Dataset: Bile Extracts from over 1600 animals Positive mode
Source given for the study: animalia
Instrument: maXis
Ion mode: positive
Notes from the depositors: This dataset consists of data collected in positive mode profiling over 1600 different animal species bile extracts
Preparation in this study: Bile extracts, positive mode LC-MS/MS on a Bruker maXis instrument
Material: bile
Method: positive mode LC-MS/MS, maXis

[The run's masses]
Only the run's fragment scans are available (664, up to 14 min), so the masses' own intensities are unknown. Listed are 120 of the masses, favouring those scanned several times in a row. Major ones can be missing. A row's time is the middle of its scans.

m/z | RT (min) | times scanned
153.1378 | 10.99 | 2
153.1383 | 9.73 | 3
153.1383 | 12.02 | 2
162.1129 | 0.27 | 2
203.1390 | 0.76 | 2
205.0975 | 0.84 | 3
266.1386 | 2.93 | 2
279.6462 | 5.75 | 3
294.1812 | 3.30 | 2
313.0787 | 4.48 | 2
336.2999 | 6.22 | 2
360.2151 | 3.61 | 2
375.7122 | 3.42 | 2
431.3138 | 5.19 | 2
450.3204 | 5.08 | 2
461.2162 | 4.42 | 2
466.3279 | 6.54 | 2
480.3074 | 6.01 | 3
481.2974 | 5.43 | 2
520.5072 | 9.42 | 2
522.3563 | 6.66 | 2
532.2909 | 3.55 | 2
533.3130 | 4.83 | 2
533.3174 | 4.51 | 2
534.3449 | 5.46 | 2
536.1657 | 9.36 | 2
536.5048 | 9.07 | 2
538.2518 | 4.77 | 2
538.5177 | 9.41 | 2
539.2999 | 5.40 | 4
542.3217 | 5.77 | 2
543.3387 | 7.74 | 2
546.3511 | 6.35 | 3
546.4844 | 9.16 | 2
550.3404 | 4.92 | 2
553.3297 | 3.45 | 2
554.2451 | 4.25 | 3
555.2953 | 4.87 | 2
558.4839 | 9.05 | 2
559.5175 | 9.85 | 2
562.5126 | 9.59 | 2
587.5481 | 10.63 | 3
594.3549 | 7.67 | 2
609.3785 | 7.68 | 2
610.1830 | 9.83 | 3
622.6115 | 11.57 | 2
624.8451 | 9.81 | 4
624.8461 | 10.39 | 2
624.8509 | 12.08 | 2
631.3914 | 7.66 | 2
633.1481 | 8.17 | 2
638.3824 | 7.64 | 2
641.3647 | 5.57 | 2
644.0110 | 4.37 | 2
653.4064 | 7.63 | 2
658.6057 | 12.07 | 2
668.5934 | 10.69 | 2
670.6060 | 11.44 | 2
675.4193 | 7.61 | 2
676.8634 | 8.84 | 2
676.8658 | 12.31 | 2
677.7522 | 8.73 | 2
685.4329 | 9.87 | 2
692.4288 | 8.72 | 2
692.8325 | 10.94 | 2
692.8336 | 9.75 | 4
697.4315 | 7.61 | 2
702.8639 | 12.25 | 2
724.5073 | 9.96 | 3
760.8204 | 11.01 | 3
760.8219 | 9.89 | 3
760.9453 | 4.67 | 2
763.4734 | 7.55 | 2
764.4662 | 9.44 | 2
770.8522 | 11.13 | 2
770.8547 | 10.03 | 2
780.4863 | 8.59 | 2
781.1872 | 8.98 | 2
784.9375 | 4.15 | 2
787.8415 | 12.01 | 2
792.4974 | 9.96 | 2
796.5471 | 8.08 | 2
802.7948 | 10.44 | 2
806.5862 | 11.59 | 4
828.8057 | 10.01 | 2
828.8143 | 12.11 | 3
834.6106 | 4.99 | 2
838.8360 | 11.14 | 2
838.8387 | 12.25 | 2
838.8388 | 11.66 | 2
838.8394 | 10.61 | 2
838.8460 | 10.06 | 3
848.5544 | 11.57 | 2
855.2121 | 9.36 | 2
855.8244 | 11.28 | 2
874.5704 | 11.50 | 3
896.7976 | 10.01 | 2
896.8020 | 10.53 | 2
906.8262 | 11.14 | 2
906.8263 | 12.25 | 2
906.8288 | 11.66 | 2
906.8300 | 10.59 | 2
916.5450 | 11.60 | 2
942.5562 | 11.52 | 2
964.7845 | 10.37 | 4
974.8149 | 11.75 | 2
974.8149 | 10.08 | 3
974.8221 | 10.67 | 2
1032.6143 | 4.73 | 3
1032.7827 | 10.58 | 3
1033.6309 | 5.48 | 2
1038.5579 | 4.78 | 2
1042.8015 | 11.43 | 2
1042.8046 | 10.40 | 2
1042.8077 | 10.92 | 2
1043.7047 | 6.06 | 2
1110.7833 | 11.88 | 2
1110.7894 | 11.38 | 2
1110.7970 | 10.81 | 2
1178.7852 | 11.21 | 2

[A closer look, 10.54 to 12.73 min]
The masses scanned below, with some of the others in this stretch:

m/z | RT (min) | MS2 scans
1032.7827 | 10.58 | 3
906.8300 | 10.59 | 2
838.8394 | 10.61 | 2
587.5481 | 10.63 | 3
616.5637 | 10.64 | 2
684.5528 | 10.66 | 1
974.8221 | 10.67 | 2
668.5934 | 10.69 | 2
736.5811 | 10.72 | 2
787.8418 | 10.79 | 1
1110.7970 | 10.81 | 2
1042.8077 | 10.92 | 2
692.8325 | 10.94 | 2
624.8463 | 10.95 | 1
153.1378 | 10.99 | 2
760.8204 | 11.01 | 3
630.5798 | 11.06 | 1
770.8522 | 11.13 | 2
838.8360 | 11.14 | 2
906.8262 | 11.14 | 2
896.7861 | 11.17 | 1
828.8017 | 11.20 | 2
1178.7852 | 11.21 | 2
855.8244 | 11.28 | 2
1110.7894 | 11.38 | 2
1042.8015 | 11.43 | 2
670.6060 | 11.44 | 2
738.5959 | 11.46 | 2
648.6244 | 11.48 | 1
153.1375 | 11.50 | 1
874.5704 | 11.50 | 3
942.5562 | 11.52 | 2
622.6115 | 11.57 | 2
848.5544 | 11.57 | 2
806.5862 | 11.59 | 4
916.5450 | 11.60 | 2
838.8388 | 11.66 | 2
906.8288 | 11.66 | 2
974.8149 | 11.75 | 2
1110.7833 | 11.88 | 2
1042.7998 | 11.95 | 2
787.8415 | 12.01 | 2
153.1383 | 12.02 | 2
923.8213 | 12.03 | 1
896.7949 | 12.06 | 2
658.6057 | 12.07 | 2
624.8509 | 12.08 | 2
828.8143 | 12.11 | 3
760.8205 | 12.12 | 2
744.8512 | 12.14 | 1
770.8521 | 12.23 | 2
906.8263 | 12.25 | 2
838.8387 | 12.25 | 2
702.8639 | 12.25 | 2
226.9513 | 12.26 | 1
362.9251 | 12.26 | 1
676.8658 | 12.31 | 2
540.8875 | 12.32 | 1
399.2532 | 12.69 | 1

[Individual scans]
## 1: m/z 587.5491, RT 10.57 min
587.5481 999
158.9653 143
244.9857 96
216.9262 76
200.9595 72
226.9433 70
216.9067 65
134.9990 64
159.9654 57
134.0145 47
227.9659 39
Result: Likely inorganic or metal-containing ion. A better scan would help confirm this.

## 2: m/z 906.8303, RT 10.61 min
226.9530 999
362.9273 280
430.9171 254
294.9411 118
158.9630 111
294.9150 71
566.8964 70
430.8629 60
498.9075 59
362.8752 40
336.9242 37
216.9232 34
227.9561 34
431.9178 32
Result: Likely salt cluster ion.

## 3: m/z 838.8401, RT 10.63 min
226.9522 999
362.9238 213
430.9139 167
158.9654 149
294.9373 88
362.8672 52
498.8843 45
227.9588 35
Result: Likely salt cluster ion.

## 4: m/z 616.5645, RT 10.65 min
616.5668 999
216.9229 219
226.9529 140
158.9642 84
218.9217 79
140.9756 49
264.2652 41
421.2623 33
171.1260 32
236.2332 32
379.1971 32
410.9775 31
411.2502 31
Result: Ion formula probably C40H74NO3+. A better scan would help confirm this.

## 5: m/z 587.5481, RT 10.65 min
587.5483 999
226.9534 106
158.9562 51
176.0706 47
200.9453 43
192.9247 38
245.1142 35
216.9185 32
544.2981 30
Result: Likely inorganic or metal-containing ion. A better scan would help confirm this.

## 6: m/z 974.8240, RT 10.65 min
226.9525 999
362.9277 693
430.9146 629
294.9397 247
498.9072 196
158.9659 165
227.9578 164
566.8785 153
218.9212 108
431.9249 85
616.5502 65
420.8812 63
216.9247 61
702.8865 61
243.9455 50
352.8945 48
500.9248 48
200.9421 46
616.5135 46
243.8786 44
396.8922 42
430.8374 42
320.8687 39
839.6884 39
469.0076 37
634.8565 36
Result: Ion formula probably C63H108NO6+. A better scan would help confirm this. Some main peaks are unassigned, so the spectrum may be mixed.

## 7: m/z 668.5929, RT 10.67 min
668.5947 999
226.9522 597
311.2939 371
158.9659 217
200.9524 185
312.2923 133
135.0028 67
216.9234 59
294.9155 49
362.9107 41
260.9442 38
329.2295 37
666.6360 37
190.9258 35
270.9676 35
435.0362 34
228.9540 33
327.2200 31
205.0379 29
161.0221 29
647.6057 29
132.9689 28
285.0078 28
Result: Likely inorganic or metal-containing ion.

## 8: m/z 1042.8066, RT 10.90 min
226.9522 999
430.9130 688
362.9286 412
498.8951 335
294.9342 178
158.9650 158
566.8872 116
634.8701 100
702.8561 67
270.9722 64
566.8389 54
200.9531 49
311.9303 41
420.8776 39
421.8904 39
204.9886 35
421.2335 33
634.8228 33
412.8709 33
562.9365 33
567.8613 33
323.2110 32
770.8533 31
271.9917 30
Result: Likely salt cluster ion.

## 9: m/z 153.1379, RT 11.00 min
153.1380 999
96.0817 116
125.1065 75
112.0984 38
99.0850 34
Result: Composition C9H17N2+; not identified further.
Annotated peaks:
  96.0817 C6H10N+ (C3H7N lost)
  125.1065 C7H13N2+ (C2H4 lost)
  153.1380 precursor

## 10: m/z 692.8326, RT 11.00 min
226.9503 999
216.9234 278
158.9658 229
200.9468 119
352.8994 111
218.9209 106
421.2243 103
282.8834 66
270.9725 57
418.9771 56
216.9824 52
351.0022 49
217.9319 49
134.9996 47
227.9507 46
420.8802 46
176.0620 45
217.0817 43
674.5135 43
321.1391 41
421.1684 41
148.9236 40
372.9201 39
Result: Likely inorganic or metal-containing ion.

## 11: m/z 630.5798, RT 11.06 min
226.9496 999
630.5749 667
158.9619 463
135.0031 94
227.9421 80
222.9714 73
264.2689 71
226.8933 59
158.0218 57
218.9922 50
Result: Ion formula probably C41H76NO3+. A better scan would help confirm this. Some main peaks are unassigned, so the spectrum may be mixed.

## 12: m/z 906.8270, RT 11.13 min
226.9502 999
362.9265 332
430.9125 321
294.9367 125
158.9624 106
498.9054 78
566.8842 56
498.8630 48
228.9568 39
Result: Likely salt cluster ion.

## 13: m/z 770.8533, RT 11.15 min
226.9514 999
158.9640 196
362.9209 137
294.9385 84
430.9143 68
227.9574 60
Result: Likely salt cluster ion. A better scan would help confirm this.

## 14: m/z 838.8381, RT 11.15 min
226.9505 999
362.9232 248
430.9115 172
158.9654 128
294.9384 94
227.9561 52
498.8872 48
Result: Likely salt cluster ion.

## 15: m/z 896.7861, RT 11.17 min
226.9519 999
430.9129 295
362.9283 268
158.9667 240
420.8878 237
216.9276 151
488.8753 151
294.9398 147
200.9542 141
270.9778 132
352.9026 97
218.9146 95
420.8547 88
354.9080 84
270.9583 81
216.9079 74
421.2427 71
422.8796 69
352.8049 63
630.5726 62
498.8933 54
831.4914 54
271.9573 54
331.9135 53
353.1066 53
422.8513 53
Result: Likely salt cluster ion: C12H12O24ClNa14+.

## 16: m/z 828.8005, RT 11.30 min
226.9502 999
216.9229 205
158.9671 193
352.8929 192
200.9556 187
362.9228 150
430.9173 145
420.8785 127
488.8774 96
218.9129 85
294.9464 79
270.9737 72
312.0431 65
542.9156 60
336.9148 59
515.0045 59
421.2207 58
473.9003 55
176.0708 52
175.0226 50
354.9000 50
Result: Likely salt cluster ion: C11H11O22ClNa13+.

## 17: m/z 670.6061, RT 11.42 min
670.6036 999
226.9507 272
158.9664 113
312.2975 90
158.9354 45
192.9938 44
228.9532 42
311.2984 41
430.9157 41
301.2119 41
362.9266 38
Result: Likely inorganic or metal-containing ion. A better scan would help confirm this.

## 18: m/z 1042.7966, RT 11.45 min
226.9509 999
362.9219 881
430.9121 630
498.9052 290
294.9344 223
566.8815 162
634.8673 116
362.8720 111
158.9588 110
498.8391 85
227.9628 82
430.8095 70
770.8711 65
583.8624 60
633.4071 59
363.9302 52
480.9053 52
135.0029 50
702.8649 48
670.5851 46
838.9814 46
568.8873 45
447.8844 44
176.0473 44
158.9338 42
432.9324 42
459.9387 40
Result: Likely salt cluster ion.

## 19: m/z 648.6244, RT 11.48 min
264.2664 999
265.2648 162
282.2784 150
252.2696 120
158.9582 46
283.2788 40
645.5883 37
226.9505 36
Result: Fragments are those of a ceramide. Mass fits Cer 18:1;O2/24:1, C42H81NO3, as [M+H]+. Double-bond positions are not determined.
Annotated peaks:
  252.2696 C17H34N+
  264.2664 C18H34N+
  282.2784 C18H36NO+

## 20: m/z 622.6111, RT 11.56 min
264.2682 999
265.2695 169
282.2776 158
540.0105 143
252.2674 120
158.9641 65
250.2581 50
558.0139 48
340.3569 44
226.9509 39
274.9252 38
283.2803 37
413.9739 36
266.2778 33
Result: ceramide; Cer 18:1;O2/22:0; C40H79NO3; [M+H]+. Double-bond positions are not determined.
Annotated peaks:
  252.2674 C17H34N+
  264.2682 C18H34N+
  282.2776 C18H36NO+
  340.3569 C22H46NO+

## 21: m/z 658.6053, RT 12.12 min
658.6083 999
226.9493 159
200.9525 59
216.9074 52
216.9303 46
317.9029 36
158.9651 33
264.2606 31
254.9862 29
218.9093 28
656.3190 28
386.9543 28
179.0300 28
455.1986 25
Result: Ion formula probably C41H81NNaO3+. This ion alone may not settle the call.

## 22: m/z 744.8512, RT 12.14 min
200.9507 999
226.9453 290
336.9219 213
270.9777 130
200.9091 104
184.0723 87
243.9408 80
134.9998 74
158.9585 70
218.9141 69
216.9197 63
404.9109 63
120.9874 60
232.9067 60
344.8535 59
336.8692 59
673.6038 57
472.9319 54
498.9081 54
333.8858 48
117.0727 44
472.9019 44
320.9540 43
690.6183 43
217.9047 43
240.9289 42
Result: Likely salt cluster ion: C9H11N2O22Na9K+.

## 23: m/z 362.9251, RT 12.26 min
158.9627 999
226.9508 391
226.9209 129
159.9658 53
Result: Likely salt cluster ion.

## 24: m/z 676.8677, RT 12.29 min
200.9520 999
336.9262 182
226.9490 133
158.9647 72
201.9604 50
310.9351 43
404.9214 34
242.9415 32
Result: Likely inorganic or metal-containing ion.

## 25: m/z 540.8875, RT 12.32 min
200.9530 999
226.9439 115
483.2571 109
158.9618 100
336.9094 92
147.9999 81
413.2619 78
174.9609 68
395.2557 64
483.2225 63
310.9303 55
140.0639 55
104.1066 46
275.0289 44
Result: Likely inorganic or metal-containing ion.

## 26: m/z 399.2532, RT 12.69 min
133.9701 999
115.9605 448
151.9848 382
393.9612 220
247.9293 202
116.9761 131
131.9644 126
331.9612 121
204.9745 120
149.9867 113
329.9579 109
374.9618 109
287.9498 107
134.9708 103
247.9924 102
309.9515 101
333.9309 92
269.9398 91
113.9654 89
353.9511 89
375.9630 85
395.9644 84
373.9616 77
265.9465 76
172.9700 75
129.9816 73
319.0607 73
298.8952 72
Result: Ion formula probably C18H40O7P+. A better scan would help confirm this. Some main peaks are unassigned, so the spectrum may be mixed.

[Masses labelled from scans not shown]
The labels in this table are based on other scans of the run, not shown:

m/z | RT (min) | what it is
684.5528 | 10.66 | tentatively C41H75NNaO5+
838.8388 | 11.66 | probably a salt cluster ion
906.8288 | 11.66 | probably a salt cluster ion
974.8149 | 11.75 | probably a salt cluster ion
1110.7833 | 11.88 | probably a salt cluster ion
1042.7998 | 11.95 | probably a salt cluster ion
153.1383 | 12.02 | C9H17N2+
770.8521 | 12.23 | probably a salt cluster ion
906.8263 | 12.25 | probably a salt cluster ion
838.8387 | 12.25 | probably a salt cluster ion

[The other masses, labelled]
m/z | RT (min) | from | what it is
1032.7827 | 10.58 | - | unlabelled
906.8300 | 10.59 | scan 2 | probably a salt cluster ion
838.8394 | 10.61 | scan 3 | probably a salt cluster ion
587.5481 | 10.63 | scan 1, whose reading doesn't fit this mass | unlabelled
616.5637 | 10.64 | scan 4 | tentatively C40H74NO3+
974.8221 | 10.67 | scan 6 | tentatively C63H108NO6+ (the spectrum may be mixed)
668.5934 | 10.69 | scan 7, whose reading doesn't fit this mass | unlabelled
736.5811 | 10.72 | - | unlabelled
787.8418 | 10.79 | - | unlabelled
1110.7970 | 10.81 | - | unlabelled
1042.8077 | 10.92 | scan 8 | probably a salt cluster ion
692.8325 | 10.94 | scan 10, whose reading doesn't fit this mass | unlabelled
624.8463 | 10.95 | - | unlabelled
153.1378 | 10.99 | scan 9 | C9H17N2+
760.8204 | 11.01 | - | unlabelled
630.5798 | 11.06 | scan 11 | tentatively C41H76NO3+ (the spectrum may be mixed)
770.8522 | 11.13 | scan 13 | probably a salt cluster ion
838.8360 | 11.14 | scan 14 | probably a salt cluster ion
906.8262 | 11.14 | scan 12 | probably a salt cluster ion
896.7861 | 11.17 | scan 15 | probably a salt cluster ion
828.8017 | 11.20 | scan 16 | probably a salt cluster ion
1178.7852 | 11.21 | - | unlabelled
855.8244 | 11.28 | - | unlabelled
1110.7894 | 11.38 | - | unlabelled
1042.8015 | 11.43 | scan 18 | probably a salt cluster ion
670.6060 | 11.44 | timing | probably [M+Na]+ of the molecule that gives 648.6244 (Cer 18:1;O2/24:1)
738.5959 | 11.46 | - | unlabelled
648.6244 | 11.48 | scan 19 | Cer 18:1;O2/24:1, C42H81NO3 [M+H]+
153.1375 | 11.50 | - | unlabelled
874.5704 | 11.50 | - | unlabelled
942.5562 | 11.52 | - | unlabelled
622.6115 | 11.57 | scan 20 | Cer 18:1;O2/22:0, C40H79NO3 [M+H]+
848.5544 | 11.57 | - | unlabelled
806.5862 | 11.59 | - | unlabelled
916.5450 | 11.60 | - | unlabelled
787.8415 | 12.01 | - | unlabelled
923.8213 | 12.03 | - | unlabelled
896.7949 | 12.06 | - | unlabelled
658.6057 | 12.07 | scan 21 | tentatively C41H81NNaO3+
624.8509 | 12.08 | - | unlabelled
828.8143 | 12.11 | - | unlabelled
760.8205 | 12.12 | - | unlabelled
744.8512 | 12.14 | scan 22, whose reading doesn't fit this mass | unlabelled
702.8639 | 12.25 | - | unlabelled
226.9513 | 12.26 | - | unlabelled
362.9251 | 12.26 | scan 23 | probably a salt cluster ion
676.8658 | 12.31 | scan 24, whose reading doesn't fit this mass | unlabelled
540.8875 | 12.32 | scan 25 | probably an inorganic or metal-containing ion
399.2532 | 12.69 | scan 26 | tentatively C18H40O7P+ (the spectrum may be mixed)

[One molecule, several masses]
- At 11.48 min, 2 masses probably come from one molecule, Cer 18:1;O2/24:1 (C42H81NO3): 648.6244 [M+H]+ and 670.6060 [M+Na]+.